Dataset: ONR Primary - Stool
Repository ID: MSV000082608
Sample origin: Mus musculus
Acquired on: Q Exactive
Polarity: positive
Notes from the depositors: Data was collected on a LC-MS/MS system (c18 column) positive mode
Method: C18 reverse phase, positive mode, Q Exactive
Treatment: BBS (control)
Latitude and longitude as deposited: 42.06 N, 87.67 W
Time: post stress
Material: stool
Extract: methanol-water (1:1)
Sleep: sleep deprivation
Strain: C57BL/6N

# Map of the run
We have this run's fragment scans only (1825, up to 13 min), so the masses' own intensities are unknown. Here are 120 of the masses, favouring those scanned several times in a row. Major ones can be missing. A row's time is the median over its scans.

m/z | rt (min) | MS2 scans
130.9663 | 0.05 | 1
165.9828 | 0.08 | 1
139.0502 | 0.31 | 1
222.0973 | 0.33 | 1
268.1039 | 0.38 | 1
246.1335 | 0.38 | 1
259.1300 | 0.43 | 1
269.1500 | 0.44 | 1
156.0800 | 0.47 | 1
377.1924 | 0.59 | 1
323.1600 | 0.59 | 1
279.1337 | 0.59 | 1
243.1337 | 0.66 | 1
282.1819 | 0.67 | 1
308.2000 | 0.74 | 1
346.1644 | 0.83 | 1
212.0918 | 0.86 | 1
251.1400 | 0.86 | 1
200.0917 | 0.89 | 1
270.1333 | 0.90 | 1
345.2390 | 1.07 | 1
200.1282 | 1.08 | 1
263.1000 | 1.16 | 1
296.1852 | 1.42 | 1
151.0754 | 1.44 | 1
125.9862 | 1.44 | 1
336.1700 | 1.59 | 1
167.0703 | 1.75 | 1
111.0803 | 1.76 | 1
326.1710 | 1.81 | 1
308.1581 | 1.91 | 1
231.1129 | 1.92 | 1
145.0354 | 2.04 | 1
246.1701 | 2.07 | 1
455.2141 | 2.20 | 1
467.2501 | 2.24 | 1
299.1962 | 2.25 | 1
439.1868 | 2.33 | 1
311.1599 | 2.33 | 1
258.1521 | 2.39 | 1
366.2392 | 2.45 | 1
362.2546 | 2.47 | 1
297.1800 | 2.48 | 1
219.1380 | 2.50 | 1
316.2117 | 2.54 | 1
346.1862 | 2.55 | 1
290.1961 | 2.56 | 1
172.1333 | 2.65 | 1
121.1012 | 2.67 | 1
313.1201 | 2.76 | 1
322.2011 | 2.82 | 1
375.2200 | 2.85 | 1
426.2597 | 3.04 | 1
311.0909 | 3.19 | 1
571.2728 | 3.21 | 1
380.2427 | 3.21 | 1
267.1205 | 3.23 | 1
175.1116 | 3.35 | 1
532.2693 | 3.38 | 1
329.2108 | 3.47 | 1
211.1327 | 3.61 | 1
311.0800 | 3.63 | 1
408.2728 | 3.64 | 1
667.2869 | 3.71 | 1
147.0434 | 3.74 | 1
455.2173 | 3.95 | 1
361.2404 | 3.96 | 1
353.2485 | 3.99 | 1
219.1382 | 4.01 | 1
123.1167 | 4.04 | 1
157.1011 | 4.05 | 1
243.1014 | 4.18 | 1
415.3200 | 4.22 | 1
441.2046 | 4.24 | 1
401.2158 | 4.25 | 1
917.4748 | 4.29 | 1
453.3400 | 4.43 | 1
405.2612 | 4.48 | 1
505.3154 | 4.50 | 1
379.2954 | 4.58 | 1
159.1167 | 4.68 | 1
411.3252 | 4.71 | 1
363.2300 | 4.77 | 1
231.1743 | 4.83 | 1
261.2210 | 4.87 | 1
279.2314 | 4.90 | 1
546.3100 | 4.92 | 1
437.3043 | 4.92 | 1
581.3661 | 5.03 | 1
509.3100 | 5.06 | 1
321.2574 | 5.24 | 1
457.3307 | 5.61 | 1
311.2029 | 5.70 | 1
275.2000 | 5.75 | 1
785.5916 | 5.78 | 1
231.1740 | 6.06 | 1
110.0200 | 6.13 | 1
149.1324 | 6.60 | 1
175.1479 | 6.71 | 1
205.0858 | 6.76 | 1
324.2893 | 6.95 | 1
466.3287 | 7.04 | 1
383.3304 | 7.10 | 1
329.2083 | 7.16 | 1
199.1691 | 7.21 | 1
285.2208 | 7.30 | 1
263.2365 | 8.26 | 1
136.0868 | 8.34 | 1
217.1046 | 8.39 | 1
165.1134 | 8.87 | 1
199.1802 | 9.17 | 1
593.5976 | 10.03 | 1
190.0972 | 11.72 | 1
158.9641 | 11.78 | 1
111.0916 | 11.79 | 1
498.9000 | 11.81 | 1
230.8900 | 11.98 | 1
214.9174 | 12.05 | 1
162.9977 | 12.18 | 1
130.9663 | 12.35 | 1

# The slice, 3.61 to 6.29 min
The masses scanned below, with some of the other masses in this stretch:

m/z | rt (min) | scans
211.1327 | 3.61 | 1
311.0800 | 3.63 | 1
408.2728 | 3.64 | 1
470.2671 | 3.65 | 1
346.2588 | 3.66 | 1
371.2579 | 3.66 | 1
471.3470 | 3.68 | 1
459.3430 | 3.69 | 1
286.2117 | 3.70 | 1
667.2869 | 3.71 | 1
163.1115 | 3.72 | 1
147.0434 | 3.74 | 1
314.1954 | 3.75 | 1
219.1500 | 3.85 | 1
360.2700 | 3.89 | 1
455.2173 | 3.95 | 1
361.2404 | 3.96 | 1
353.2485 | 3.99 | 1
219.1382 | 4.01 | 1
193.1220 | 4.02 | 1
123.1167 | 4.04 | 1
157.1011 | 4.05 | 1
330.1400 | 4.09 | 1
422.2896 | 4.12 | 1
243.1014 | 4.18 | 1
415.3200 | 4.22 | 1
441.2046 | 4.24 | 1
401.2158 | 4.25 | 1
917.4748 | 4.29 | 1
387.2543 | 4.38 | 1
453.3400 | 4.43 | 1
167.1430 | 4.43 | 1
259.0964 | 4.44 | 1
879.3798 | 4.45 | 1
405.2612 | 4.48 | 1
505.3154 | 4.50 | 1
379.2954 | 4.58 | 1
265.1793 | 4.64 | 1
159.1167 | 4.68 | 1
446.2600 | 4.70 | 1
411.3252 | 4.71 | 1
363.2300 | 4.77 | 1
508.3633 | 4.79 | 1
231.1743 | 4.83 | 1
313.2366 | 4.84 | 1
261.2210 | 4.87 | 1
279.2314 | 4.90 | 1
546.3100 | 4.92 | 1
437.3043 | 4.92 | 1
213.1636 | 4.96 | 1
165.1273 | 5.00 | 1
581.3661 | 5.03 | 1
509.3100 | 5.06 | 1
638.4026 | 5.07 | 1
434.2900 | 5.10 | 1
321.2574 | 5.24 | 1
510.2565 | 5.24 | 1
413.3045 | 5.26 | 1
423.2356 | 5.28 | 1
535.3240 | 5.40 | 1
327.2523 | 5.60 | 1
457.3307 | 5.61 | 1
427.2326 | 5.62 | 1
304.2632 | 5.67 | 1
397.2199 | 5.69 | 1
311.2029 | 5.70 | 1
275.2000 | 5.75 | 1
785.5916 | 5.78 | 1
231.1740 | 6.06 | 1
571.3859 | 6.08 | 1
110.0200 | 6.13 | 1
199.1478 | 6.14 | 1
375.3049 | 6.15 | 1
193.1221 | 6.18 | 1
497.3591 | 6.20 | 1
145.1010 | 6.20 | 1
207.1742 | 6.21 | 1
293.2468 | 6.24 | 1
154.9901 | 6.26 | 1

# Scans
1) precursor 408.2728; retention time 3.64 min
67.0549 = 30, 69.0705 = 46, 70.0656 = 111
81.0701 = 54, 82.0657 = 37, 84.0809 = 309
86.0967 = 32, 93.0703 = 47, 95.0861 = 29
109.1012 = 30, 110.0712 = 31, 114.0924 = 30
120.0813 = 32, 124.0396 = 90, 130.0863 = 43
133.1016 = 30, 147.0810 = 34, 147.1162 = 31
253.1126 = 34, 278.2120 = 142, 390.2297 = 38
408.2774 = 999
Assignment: Low-mass fragments fit 147.1162 C11H15+, 133.1016 C10H13+, 130.0863 C6H12NO2+, 124.0396 C6H6NO2+, 120.0813 C8H10N+, 110.0712 C5H8N3+, 109.1012 C8H13+, 95.0861 C7H11+, 93.0703 C7H9+, 86.0967 C5H12N+, 84.0809 C5H10N+, 82.0657 C5H8N+, 81.0701 C6H9+, 70.0656 C4H8N+, 69.0705 C5H9+, 67.0549 C5H7+. Commonly read as 84.0809 (lysine or pipecolate immonium), 70.0656 (proline immonium), though other structures fit. Formula candidates: C23H38NO5+ 0.41.

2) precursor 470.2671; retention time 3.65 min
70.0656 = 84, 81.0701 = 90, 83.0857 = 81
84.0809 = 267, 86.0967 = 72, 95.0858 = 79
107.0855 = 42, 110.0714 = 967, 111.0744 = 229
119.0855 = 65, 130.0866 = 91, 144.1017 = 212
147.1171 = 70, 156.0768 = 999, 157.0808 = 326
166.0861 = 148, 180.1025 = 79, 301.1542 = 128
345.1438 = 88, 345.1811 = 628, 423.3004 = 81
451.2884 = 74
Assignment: Low-mass fragments fit 156.0768 C6H10N3O2+, 147.1171 C11H15+, 130.0866 C6H12NO2+, 119.0855 C9H11+, 110.0714 C5H8N3+, 95.0858 C7H11+, 86.0967 C5H12N+, 84.0809 C5H10N+, 83.0857 C6H11+, 81.0701 C6H9+, 70.0656 C4H8N+. Commonly read as 110.0714 (histidine immonium), 84.0809 (lysine or pipecolate immonium), though other structures fit.

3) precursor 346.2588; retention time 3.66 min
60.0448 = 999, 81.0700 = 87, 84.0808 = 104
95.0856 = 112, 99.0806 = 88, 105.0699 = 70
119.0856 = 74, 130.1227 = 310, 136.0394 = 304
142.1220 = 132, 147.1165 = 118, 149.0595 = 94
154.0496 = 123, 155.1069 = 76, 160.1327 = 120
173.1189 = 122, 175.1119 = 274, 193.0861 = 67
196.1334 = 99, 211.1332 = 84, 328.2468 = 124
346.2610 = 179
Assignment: Ion C18H36NO5+, likely [M+H]+ of C18H35NO5; structure open. This scan alone may not settle the call.
Peak assignments: 60.0448 C2H6NO+; 81.0700 C6H9+; 84.0808 C5H10N+; 95.0856 C7H11+; 99.0806 C6H11O+; 105.0699 C8H9+; 119.0856 C9H11+; 130.1227 C7H16NO+; 136.0394 C7H6NO2+; 142.1220 C8H16NO+; 147.1165 C11H15+; 149.0595 C9H9O2+; 154.0496 C7H8NO3+; 155.1069 C9H15O2+ (loss of C9H21NO3); 160.1327 C8H18NO2+ (loss of C10H18O3); 173.1189 C12H15N+•; 175.1119 C12H15O+; 328.2468 C18H34NO4+ (loss of H2O); 346.2610 C18H36NO5+ precursor

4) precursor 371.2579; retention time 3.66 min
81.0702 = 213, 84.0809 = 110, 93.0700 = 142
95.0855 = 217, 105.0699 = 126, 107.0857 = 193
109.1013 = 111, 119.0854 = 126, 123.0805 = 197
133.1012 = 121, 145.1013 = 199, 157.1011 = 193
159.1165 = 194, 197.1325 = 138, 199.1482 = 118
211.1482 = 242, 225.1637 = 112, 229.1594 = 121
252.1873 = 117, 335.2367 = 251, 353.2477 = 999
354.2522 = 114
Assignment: Precursor loses H2O to 353.2477, 2 H2O to 335.2367. Low-mass fragments fit 159.1165 C12H15+, 157.1011 C12H13+, 145.1013 C11H13+, 133.1012 C10H13+, 123.0805 C8H11O+, 119.0854 C9H11+, 109.1013 C8H13+, 107.0857 C8H11+, 105.0699 C8H9+, 95.0855 C7H11+, 93.0700 C7H9+, 84.0809 C5H10N+, 81.0702 C6H9+.

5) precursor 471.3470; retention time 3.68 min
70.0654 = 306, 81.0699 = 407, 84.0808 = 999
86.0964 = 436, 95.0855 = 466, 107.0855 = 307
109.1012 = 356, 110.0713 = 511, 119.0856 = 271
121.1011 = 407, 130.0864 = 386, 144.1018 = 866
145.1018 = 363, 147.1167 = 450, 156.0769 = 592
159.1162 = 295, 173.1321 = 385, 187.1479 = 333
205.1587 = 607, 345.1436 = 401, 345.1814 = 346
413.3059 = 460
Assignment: Low-mass fragments fit 173.1321 C13H17+, 159.1162 C12H15+, 156.0769 C6H10N3O2+, 147.1167 C11H15+, 145.1018 C11H13+, 144.1018 C7H14NO2+, 130.0864 C6H12NO2+, 121.1011 C9H13+, 119.0856 C9H11+, 110.0713 C5H8N3+, 109.1012 C8H13+, 107.0855 C8H11+, 95.0855 C7H11+, 86.0964 C5H12N+, 84.0808 C5H10N+, 81.0699 C6H9+, 70.0654 C4H8N+. Commonly read as 110.0713 (histidine immonium), 86.0964 (leucine or isoleucine immonium), 84.0808 (lysine or pipecolate immonium), though other structures fit.

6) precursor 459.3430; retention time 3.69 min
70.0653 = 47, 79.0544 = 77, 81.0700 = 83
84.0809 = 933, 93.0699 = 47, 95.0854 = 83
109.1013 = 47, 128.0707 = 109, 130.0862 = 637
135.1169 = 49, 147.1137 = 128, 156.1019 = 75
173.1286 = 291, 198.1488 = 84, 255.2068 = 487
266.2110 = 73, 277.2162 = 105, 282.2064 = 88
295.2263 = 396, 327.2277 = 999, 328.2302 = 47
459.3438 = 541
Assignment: Ion C24H47N2O6+, likely [M+H]+ of C24H46N2O6; structure open. Likely class: Carboxylic acids and derivatives.
Peak assignments: 70.0653 C4H8N+; 79.0544 C6H7+; 81.0700 C6H9+; 84.0809 C5H10N+; 93.0699 C7H9+; 95.0854 C7H11+; 109.1013 C8H13+; 128.0707 C6H10NO2+; 130.0862 C6H12NO2+; 135.1169 C10H15+; 147.1137 C6H15N2O2+; 156.1019 C8H14NO2+; 173.1286 C8H17N2O2+; 198.1488 C11H20NO2+; 255.2068 C14H27N2O2+; 266.2110 C16H28NO2+ (loss of C8H19NO4); 282.2064 C16H28NO3+ (loss of C8H19NO3); 295.2263 C18H31O3+ (loss of C6H16N2O3); 327.2277 C17H31N2O4+ (loss of C7H16O2); 459.3438 C24H47N2O6+ precursor

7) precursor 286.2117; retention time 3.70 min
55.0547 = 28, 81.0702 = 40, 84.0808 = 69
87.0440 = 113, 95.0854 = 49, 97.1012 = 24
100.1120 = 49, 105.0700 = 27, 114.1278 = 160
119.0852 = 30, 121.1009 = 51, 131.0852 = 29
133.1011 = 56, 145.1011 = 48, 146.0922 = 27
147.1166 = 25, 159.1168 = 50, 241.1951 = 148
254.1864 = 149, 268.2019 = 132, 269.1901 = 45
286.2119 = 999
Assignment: Precursor loses H2O to 268.2019, CH4O to 254.1864. Low-mass fragments fit 146.0922 C5H12N3O2+, 121.1009 C9H13+, 114.1278 C7H16N+, 100.1120 C6H14N+, 97.1012 C7H13+, 95.0854 C7H11+, 87.0440 C4H7O2+, 84.0808 C5H10N+, 81.0702 C6H9+, 55.0547 C4H7+. Commonly read as 84.0808 (lysine or pipecolate immonium), though other structures fit.

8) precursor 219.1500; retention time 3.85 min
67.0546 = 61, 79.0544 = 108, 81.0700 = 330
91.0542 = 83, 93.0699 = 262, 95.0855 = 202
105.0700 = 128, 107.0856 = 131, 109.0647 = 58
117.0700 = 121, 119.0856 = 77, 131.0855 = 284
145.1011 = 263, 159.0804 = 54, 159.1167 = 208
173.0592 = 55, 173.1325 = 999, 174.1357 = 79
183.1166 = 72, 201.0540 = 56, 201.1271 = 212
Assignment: Low-mass fragments fit 173.1325 C13H17+, 159.1167 C12H15+, 145.1011 C11H13+, 131.0855 C10H11+, 119.0856 C9H11+, 117.0700 C9H9+, 109.0647 C7H9O+, 107.0856 C8H11+, 105.0700 C8H9+, 95.0855 C7H11+, 93.0699 C7H9+, 91.0542 C7H7+, 81.0700 C6H9+, 79.0544 C6H7+, 67.0546 C5H7+. Formula candidates: C13H19N2O+ 0.11.

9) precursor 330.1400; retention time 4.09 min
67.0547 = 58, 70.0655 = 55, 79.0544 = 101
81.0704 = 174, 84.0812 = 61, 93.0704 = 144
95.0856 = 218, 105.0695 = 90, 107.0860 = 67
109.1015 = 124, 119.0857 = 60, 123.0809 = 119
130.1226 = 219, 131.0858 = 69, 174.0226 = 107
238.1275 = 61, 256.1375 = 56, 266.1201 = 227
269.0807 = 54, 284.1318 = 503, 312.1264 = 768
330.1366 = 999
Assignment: Low-mass fragments fit 130.1226 C7H16NO+, 123.0809 C8H11O+, 119.0857 C9H11+, 109.1015 C8H13+, 107.0860 C8H11+, 105.0695 C8H9+, 95.0856 C7H11+, 93.0704 C7H9+, 84.0812 C5H10N+, 81.0704 C6H9+, 79.0544 C6H7+, 70.0655 C4H8N+, 67.0547 C5H7+.

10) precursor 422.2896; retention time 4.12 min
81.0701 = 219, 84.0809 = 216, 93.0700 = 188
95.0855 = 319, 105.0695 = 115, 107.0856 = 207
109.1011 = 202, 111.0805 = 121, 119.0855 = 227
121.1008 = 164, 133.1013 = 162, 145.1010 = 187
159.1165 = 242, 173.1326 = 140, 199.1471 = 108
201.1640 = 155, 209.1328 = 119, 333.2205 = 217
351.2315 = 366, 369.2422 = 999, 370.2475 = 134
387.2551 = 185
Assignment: Formula candidates: C24H40NO5+ 0.90. Under C24H40NO5+: assigned ions: 369.2422 C24H33O3+, 351.2315 C24H31O2+, 333.2205 C24H29O+, 209.1328 C16H17+, 201.1640 C15H21+, 173.1326 C13H17+, 159.1165 C12H15+, 145.1010 C11H13+, 133.1013 C10H13+, 121.1008 C9H13+, 119.0855 C9H11+, 111.0805 C7H11O+, 109.1011 C8H13+, 107.0856 C8H11+, 105.0695 C8H9+, 95.0855 C7H11+, 93.0700 C7H9+, 81.0701 C6H9+.

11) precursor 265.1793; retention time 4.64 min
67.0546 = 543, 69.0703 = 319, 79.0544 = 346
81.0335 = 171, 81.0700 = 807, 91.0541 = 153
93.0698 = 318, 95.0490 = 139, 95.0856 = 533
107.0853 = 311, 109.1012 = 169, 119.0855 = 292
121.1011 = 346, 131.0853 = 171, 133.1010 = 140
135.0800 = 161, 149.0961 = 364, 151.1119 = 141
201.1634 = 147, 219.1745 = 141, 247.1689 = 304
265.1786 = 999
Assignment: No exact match. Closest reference: FA 18:3;O ([M+H]+ 295.2268), shifted by -30.0470 (-C2H6). So [M+H]+ of C16H24O3. The scaffold is a hypothesis.
Peak assignments: 67.0546 C5H7+ (loss of C11H18O3); 69.0703 C5H9+ (loss of C11H16O3); 79.0544 C6H7+ (loss of C10H18O3); 81.0335 C5H5O+ (loss of C11H20O2); 81.0700 C6H9+ (loss of C10H16O3); 91.0541 C7H7+ (loss of C9H18O3); 93.0698 C7H9+ (loss of C9H16O3); 95.0490 C6H7O+ (loss of C10H18O2); 95.0856 C7H11+ (loss of C9H14O3); 107.0853 C8H11+ (loss of C8H14O3); 109.1012 C8H13+ (loss of C8H12O3); 119.0855 C9H11+ (loss of C7H14O3); 121.1011 C9H13+ (loss of C7H12O3); 131.0853 C10H11+ (loss of C6H14O3); 133.1010 C10H13+ (loss of C6H12O3); 135.0800 C9H11O+ (loss of C7H14O2); 149.0961 C10H13O+ (loss of C6H12O2); 151.1119 C10H15O+ (loss of C6H10O2); 219.1745 C15H23O+ (loss of CH2O2); 247.1689 C16H23O2+ (loss of H2O); 265.1786 C16H25O3+ precursor

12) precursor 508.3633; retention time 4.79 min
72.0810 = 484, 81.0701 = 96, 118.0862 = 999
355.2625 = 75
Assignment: Ion C29H50NO6+, likely [M+H]+ of C29H49NO6; structure open. Likely class: Steroids and steroid derivatives.
Ranked candidates for C29H49NO6 [M+H]+: CC(C)C(NC1CCC2(C)C(C1)CC(O)C1C2CC(O)C2(C)C(C(C)CCC(=O)O)CCC12)C(=O)O (in silico): 14%; none of these: 86%
Peak assignments: 72.0810 C4H10N+; 81.0701 C6H9+; 118.0862 C5H12NO2+

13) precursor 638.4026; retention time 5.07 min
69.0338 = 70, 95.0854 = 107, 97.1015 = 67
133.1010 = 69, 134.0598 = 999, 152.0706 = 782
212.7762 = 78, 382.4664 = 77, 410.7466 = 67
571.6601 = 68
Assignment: Tentative composition C38H56NO7+.
Ranked candidates for C38H55NO7 [M+H]+: CNc1ccccc1C(=O)OC1CC2(C)C(O)CC3(C)C(C(=O)CC4C5(C)CCC(O)C(C)(CO)C5CCC43C)C2CC1(C)C=O: 21%; CNc1ccccc1C(=O)OC1CC2(C)C(O)CC3(C)C4(C)CCC5C(C)(CO)C(O)CCC5(C)C4CC4OC43C2CC1(C)C=O: 10%; none of these: 69%
Peak assignments: 69.0338 C4H5O+; 95.0854 C7H11+; 97.1015 C7H13+; 133.1010 C10H13+; 134.0598 C8H8NO+; 152.0706 C8H10NO2+

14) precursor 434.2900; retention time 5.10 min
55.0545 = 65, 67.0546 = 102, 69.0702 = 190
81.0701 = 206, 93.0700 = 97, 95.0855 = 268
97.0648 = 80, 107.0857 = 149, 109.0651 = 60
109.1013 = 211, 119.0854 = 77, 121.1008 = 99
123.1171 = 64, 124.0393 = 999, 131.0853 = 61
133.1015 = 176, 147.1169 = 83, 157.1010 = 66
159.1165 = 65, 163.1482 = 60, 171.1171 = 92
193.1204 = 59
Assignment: The ion is best explained as C25H40NO5+.
Peak assignments: 55.0545 C4H7+; 67.0546 C5H7+; 69.0702 C5H9+; 81.0701 C6H9+; 93.0700 C7H9+; 95.0855 C7H11+; 97.0648 C6H9O+; 107.0857 C8H11+; 109.0651 C7H9O+; 109.1013 C8H13+; 119.0854 C9H11+; 121.1008 C9H13+; 123.1171 C9H15+; 124.0393 C6H6NO2+; 131.0853 C10H11+; 133.1015 C10H13+; 147.1169 C11H15+; 157.1010 C12H13+; 159.1165 C12H15+; 163.1482 C12H19+; 171.1171 C13H15+

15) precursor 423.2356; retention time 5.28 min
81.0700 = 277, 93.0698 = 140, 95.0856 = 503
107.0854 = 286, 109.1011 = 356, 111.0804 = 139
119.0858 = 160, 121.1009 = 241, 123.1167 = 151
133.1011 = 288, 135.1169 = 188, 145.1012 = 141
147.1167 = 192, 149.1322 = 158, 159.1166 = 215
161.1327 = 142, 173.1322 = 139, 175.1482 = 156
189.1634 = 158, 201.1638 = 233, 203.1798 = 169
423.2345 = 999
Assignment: Ion C21H36NaO7+, likely [M+Na]+ of C21H36O7; structure open.
Peak assignments: 81.0700 C6H9+; 93.0698 C7H9+; 95.0856 C7H11+; 107.0854 C8H11+; 109.1011 C8H13+; 111.0804 C7H11O+; 119.0858 C9H11+; 121.1009 C9H13+; 123.1167 C9H15+; 133.1011 C10H13+; 135.1169 C10H15+; 145.1012 C11H13+; 147.1167 C11H15+; 149.1322 C11H17+; 159.1166 C12H15+; 161.1327 C12H17+; 173.1322 C13H17+; 175.1482 C13H19+; 189.1634 C14H21+; 201.1638 C15H21+; 203.1798 C15H23+; 423.2345 C21H36NaO7+ precursor

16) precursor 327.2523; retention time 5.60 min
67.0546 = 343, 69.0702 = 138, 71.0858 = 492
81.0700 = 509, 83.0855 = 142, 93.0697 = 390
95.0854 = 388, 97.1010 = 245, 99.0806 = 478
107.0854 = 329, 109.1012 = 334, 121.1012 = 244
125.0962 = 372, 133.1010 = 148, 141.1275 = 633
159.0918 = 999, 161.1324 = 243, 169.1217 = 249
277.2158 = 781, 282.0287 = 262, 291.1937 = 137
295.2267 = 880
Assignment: The ion is C19H35O4+. This ion alone may not settle the call.
Peak assignments: 67.0546 C5H7+; 69.0702 C5H9+; 71.0858 C5H11+; 81.0700 C6H9+; 83.0855 C6H11+; 93.0697 C7H9+; 95.0854 C7H11+; 97.1010 C7H13+; 99.0806 C6H11O+; 107.0854 C8H11+; 109.1012 C8H13+; 121.1012 C9H13+; 125.0962 C8H13O+; 133.1010 C10H13+; 141.1275 C9H17O+ (loss of C10H18O3); 161.1324 C12H17+; 169.1217 C10H17O2+ (loss of C9H18O2); 277.2158 C18H29O2+; 295.2267 C18H31O3+ (loss of CH4O)

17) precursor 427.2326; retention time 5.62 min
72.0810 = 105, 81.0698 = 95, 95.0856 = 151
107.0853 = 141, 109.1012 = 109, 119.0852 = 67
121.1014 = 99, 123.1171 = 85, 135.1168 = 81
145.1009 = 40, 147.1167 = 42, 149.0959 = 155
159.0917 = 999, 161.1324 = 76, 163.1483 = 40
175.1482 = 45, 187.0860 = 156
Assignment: Tentative composition C23H31N4O4+. This scan alone may not settle the call.
Peak assignments: 72.0810 C4H10N+; 81.0698 C6H9+; 95.0856 C7H11+; 107.0853 C8H11+; 109.1012 C8H13+; 119.0852 C9H11+; 121.1014 C9H13+; 123.1171 C9H15+; 135.1168 C10H15+; 145.1009 C11H13+; 147.1167 C11H15+; 149.0959 C10H13O+; 159.0917 C10H11N2+; 161.1324 C12H17+; 163.1483 C12H19+; 175.1482 C13H19+; 187.0860 C11H11N2O+

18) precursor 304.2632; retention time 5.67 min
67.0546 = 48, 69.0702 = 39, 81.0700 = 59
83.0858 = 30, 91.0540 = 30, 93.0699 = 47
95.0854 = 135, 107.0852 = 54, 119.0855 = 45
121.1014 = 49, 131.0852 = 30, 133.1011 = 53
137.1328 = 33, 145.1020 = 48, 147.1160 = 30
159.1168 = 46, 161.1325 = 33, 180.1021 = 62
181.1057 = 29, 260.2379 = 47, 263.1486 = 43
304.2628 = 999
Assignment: The ion is C20H34NO+.
Peak assignments: 67.0546 C5H7+; 69.0702 C5H9+; 81.0700 C6H9+; 83.0858 C6H11+; 91.0540 C7H7+; 93.0699 C7H9+; 95.0854 C7H11+; 107.0852 C8H11+ (loss of C12H23NO); 119.0855 C9H11+ (loss of C11H23NO); 121.1014 C9H13+ (loss of C11H21NO); 131.0852 C10H11+ (loss of C10H23NO); 133.1011 C10H13+ (loss of C10H21NO); 137.1328 C10H17+ (loss of C10H17NO); 145.1020 C11H13+ (loss of C9H21NO); 147.1160 C11H15+ (loss of C9H19NO); 159.1168 C12H15+ (loss of C8H19NO); 161.1325 C12H17+ (loss of C8H17NO); 260.2379 C18H30N+ (loss of C2H4O); 304.2628 C20H34NO+ precursor

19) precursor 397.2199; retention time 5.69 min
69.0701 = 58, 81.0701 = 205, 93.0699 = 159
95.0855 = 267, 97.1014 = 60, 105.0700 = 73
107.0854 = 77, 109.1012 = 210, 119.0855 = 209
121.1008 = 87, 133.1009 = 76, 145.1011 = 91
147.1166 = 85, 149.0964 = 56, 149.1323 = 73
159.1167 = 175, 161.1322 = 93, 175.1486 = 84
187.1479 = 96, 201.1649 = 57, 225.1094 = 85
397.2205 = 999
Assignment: The ion is C21H33O7+.
Peak assignments: 69.0701 C5H9+; 81.0701 C6H9+; 93.0699 C7H9+; 95.0855 C7H11+; 97.1014 C7H13+; 105.0700 C8H9+; 107.0854 C8H11+; 109.1012 C8H13+; 119.0855 C9H11+; 121.1008 C9H13+; 133.1009 C10H13+; 145.1011 C11H13+; 147.1166 C11H15+; 149.0964 C10H13O+; 149.1323 C11H17+; 159.1167 C12H15+; 161.1322 C12H17+; 175.1486 C13H19+; 187.1479 C14H19+; 397.2205 C21H33O7+ precursor

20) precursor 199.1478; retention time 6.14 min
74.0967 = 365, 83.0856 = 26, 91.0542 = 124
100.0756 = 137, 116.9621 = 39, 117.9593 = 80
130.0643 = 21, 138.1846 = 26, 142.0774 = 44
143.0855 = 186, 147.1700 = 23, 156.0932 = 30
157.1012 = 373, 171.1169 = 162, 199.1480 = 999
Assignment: Tentative composition C15H19+.
Peak assignments: 83.0856 C6H11+ (loss of C9H8); 91.0542 C7H7+ (loss of C8H12); 142.0774 C11H10+•; 143.0855 C11H11+ (loss of C4H8); 157.1012 C12H13+ (loss of C3H6); 171.1169 C13H15+ (loss of C2H4); 199.1480 C15H19+ precursor

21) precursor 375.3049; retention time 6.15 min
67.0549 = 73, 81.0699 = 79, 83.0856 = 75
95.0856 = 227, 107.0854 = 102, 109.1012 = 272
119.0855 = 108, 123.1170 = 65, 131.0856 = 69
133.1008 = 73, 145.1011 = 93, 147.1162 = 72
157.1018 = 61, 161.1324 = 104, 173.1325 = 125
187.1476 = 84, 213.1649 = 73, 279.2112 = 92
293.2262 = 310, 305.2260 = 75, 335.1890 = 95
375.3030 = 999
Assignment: Tentative composition C28H39+. This ion alone may not settle the call.
Peak assignments: 67.0549 C5H7+; 81.0699 C6H9+; 83.0856 C6H11+; 95.0856 C7H11+; 107.0854 C8H11+; 109.1012 C8H13+; 119.0855 C9H11+; 123.1170 C9H15+; 131.0856 C10H11+; 133.1008 C10H13+; 145.1011 C11H13+; 147.1162 C11H15+; 157.1018 C12H13+; 161.1324 C12H17+; 173.1325 C13H17+; 187.1476 C14H19+ (loss of C14H20); 279.2112 C21H27+ (loss of C7H12); 293.2262 C22H29+ (loss of C6H10); 305.2260 C23H29+ (loss of C5H10); 375.3030 C28H39+ precursor

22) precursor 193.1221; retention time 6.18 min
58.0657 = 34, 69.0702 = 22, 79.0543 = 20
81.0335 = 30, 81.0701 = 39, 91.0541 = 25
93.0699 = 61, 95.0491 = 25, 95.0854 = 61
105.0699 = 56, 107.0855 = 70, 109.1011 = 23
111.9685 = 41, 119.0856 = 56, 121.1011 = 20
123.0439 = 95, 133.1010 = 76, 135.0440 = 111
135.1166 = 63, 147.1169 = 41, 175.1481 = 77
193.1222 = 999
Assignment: [M+H-H2O]+ of C12H18O3; a weak lead is Jasmonic acid, CCC=CCC1C(=O)CCC1CC(=O)O or something close to it.
Ranked candidates for C12H18O3 [M+H-H2O]+: Jasmonic acid, CCC=CCC1C(=O)CCC1CC(=O)O: 13%; none of these: 87%
Peak assignments: 69.0702 C5H9+ (loss of C7H8O2); 79.0543 C6H7+ (loss of C6H10O2); 81.0335 C5H5O+ (loss of C7H12O); 81.0701 C6H9+ (loss of C6H8O2); 91.0541 C7H7+ (loss of C5H10O2); 93.0699 C7H9+ (loss of C5H8O2); 95.0491 C6H7O+ (loss of C6H10O); 95.0854 C7H11+ (loss of C5H6O2); 105.0699 C8H9+ (loss of C4H8O2); 107.0855 C8H11+ (loss of C4H6O2); 109.1011 C8H13+ (loss of C4H4O2); 119.0856 C9H11+ (loss of C3H6O2); 121.1011 C9H13+ (loss of C3H4O2); 123.0439 C7H7O2+ (loss of C5H10); 133.1010 C10H13+ (loss of C2H4O2); 135.0440 C8H7O2+ (loss of C4H10); 135.1166 C10H15+ (loss of C2H2O2); 147.1169 C11H15+ (loss of CH2O2); 193.1222 C12H17O2+ precursor

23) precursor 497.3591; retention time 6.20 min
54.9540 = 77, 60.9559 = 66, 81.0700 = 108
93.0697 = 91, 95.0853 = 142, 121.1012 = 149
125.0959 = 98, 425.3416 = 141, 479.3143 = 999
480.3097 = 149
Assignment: Low-mass fragments fit 121.1012 C9H13+, 95.0853 C7H11+, 93.0697 C7H9+, 81.0700 C6H9+.

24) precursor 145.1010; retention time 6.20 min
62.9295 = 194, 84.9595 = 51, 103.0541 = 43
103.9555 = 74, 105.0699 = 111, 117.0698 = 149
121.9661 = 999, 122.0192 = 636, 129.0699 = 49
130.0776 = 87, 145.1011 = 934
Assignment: Tentative composition C11H13+. The call may need more than this one scan. Much of the strong signal is not assigned to this ion.

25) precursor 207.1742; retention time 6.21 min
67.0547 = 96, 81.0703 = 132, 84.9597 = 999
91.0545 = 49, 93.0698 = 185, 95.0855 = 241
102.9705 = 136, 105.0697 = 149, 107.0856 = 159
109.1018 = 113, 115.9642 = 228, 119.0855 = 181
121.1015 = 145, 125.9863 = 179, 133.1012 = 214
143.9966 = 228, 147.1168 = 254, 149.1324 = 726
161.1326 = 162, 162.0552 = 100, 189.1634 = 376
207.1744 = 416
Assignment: The ion is C14H23O+.
Peak assignments: 67.0547 C5H7+ (loss of C9H16O); 81.0703 C6H9+ (loss of C8H14O); 91.0545 C7H7+ (loss of C7H16O); 93.0698 C7H9+ (loss of C7H14O); 95.0855 C7H11+ (loss of C7H12O); 105.0697 C8H9+ (loss of C6H14O); 107.0856 C8H11+ (loss of C6H12O); 109.1018 C8H13+ (loss of C6H10O); 119.0855 C9H11+ (loss of C5H12O); 121.1015 C9H13+ (loss of C5H10O); 133.1012 C10H13+ (loss of C4H10O); 147.1168 C11H15+ (loss of C3H8O); 149.1324 C11H17+ (loss of C3H6O); 161.1326 C12H17+ (loss of C2H6O); 189.1634 C14H21+ (loss of H2O); 207.1744 C14H23O+ precursor

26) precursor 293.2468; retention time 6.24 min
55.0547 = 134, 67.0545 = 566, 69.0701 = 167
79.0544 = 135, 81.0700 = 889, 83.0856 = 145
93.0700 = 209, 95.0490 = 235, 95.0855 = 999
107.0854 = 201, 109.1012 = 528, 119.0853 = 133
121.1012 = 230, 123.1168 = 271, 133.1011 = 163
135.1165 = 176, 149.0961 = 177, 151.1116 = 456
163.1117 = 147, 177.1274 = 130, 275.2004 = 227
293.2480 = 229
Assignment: A weak lead: FA 18:3 methyl ester, C19H32O2, [M+H]+.
Peak assignments: 55.0547 C4H7+; 67.0545 C5H7+; 69.0701 C5H9+; 79.0544 C6H7+; 81.0700 C6H9+; 83.0856 C6H11+; 93.0700 C7H9+; 95.0490 C6H7O+ (loss of C13H26O); 95.0855 C7H11+ (loss of C12H22O2); 107.0854 C8H11+ (loss of C11H22O2); 109.1012 C8H13+ (loss of C11H20O2); 119.0853 C9H11+ (loss of C10H22O2); 121.1012 C9H13+ (loss of C10H20O2); 123.1168 C9H15+ (loss of C10H18O2); 133.1011 C10H13+ (loss of C9H20O2); 135.1165 C10H15+ (loss of C9H18O2); 149.0961 C10H13O+ (loss of C9H20O); 151.1116 C10H15O+ (loss of C9H18O); 163.1117 C11H15O+ (loss of C8H18O); 177.1274 C12H17O+ (loss of C7H16O); 293.2480 C19H33O2+ precursor

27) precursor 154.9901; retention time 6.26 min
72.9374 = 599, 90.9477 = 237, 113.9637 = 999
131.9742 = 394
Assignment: Reads as inorganic or metal-containing ion.

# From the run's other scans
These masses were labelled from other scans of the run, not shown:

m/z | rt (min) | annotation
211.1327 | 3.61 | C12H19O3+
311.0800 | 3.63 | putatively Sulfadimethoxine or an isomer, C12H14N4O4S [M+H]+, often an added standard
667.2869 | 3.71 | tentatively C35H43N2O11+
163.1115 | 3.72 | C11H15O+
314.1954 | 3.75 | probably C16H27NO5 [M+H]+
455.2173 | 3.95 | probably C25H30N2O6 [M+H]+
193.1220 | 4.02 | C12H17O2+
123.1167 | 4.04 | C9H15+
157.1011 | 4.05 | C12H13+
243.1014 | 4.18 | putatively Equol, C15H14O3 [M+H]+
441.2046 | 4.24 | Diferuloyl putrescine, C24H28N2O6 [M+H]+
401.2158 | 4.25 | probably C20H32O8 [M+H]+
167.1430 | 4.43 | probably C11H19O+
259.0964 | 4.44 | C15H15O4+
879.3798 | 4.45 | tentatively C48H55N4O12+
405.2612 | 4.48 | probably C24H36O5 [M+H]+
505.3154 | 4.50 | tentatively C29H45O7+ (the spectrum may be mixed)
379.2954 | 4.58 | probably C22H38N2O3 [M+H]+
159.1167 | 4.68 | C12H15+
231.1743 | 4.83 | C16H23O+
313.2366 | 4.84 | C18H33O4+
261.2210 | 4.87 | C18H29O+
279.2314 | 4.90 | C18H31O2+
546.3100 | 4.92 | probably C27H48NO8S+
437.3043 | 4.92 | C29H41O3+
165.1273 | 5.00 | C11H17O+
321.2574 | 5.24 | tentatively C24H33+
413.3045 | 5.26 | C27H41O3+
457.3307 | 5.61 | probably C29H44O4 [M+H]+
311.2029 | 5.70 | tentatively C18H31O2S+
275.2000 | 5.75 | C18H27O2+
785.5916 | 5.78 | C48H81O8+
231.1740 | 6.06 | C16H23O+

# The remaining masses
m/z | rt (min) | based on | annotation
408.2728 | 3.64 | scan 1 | unassigned
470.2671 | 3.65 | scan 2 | unassigned
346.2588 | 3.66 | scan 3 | probably C18H35NO5 [M+H]+
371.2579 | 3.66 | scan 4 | unassigned
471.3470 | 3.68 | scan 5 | unassigned
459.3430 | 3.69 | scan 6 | probably C24H46N2O6 [M+H]+
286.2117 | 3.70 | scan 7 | unassigned
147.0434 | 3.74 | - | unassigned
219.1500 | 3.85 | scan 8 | unassigned
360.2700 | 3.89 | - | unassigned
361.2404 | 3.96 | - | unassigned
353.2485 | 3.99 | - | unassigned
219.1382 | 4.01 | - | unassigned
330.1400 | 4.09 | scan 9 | unassigned
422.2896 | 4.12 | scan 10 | unassigned
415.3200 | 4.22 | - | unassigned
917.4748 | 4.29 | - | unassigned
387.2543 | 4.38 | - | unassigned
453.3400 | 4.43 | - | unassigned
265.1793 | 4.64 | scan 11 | probably C16H24O3 [M+H]+
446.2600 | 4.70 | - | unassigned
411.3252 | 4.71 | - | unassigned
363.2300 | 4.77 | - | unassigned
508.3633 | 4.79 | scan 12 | probably C29H49NO6 [M+H]+
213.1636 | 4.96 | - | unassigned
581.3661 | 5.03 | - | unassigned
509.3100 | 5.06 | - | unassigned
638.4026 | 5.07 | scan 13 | tentatively C38H56NO7+
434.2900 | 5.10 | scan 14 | C25H40NO5+
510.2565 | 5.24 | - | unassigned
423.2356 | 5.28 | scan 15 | probably C21H36O7 [M+Na]+
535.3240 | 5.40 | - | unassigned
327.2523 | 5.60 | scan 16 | probably C19H35O4+
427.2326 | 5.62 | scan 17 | tentatively C23H31N4O4+
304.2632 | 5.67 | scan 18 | C20H34NO+
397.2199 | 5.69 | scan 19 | C21H33O7+
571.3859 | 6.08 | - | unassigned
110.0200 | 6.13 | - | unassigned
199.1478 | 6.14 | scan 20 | tentatively C15H19+
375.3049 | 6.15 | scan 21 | tentatively C28H39+
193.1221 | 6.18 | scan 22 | tentatively Jasmonic acid or an isomer, C12H18O3 [M+H-H2O]+
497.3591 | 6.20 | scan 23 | unassigned
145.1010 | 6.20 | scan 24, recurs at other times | tentatively C11H13+ (the spectrum may be mixed) (perhaps background, or a peak's tail)
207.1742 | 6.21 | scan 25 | C14H23O+
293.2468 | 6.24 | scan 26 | tentatively FA 18:3 methyl ester, C19H32O2 [M+H]+
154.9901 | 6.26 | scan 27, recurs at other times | probably an inorganic or metal-containing ion (perhaps background, or a peak's tail)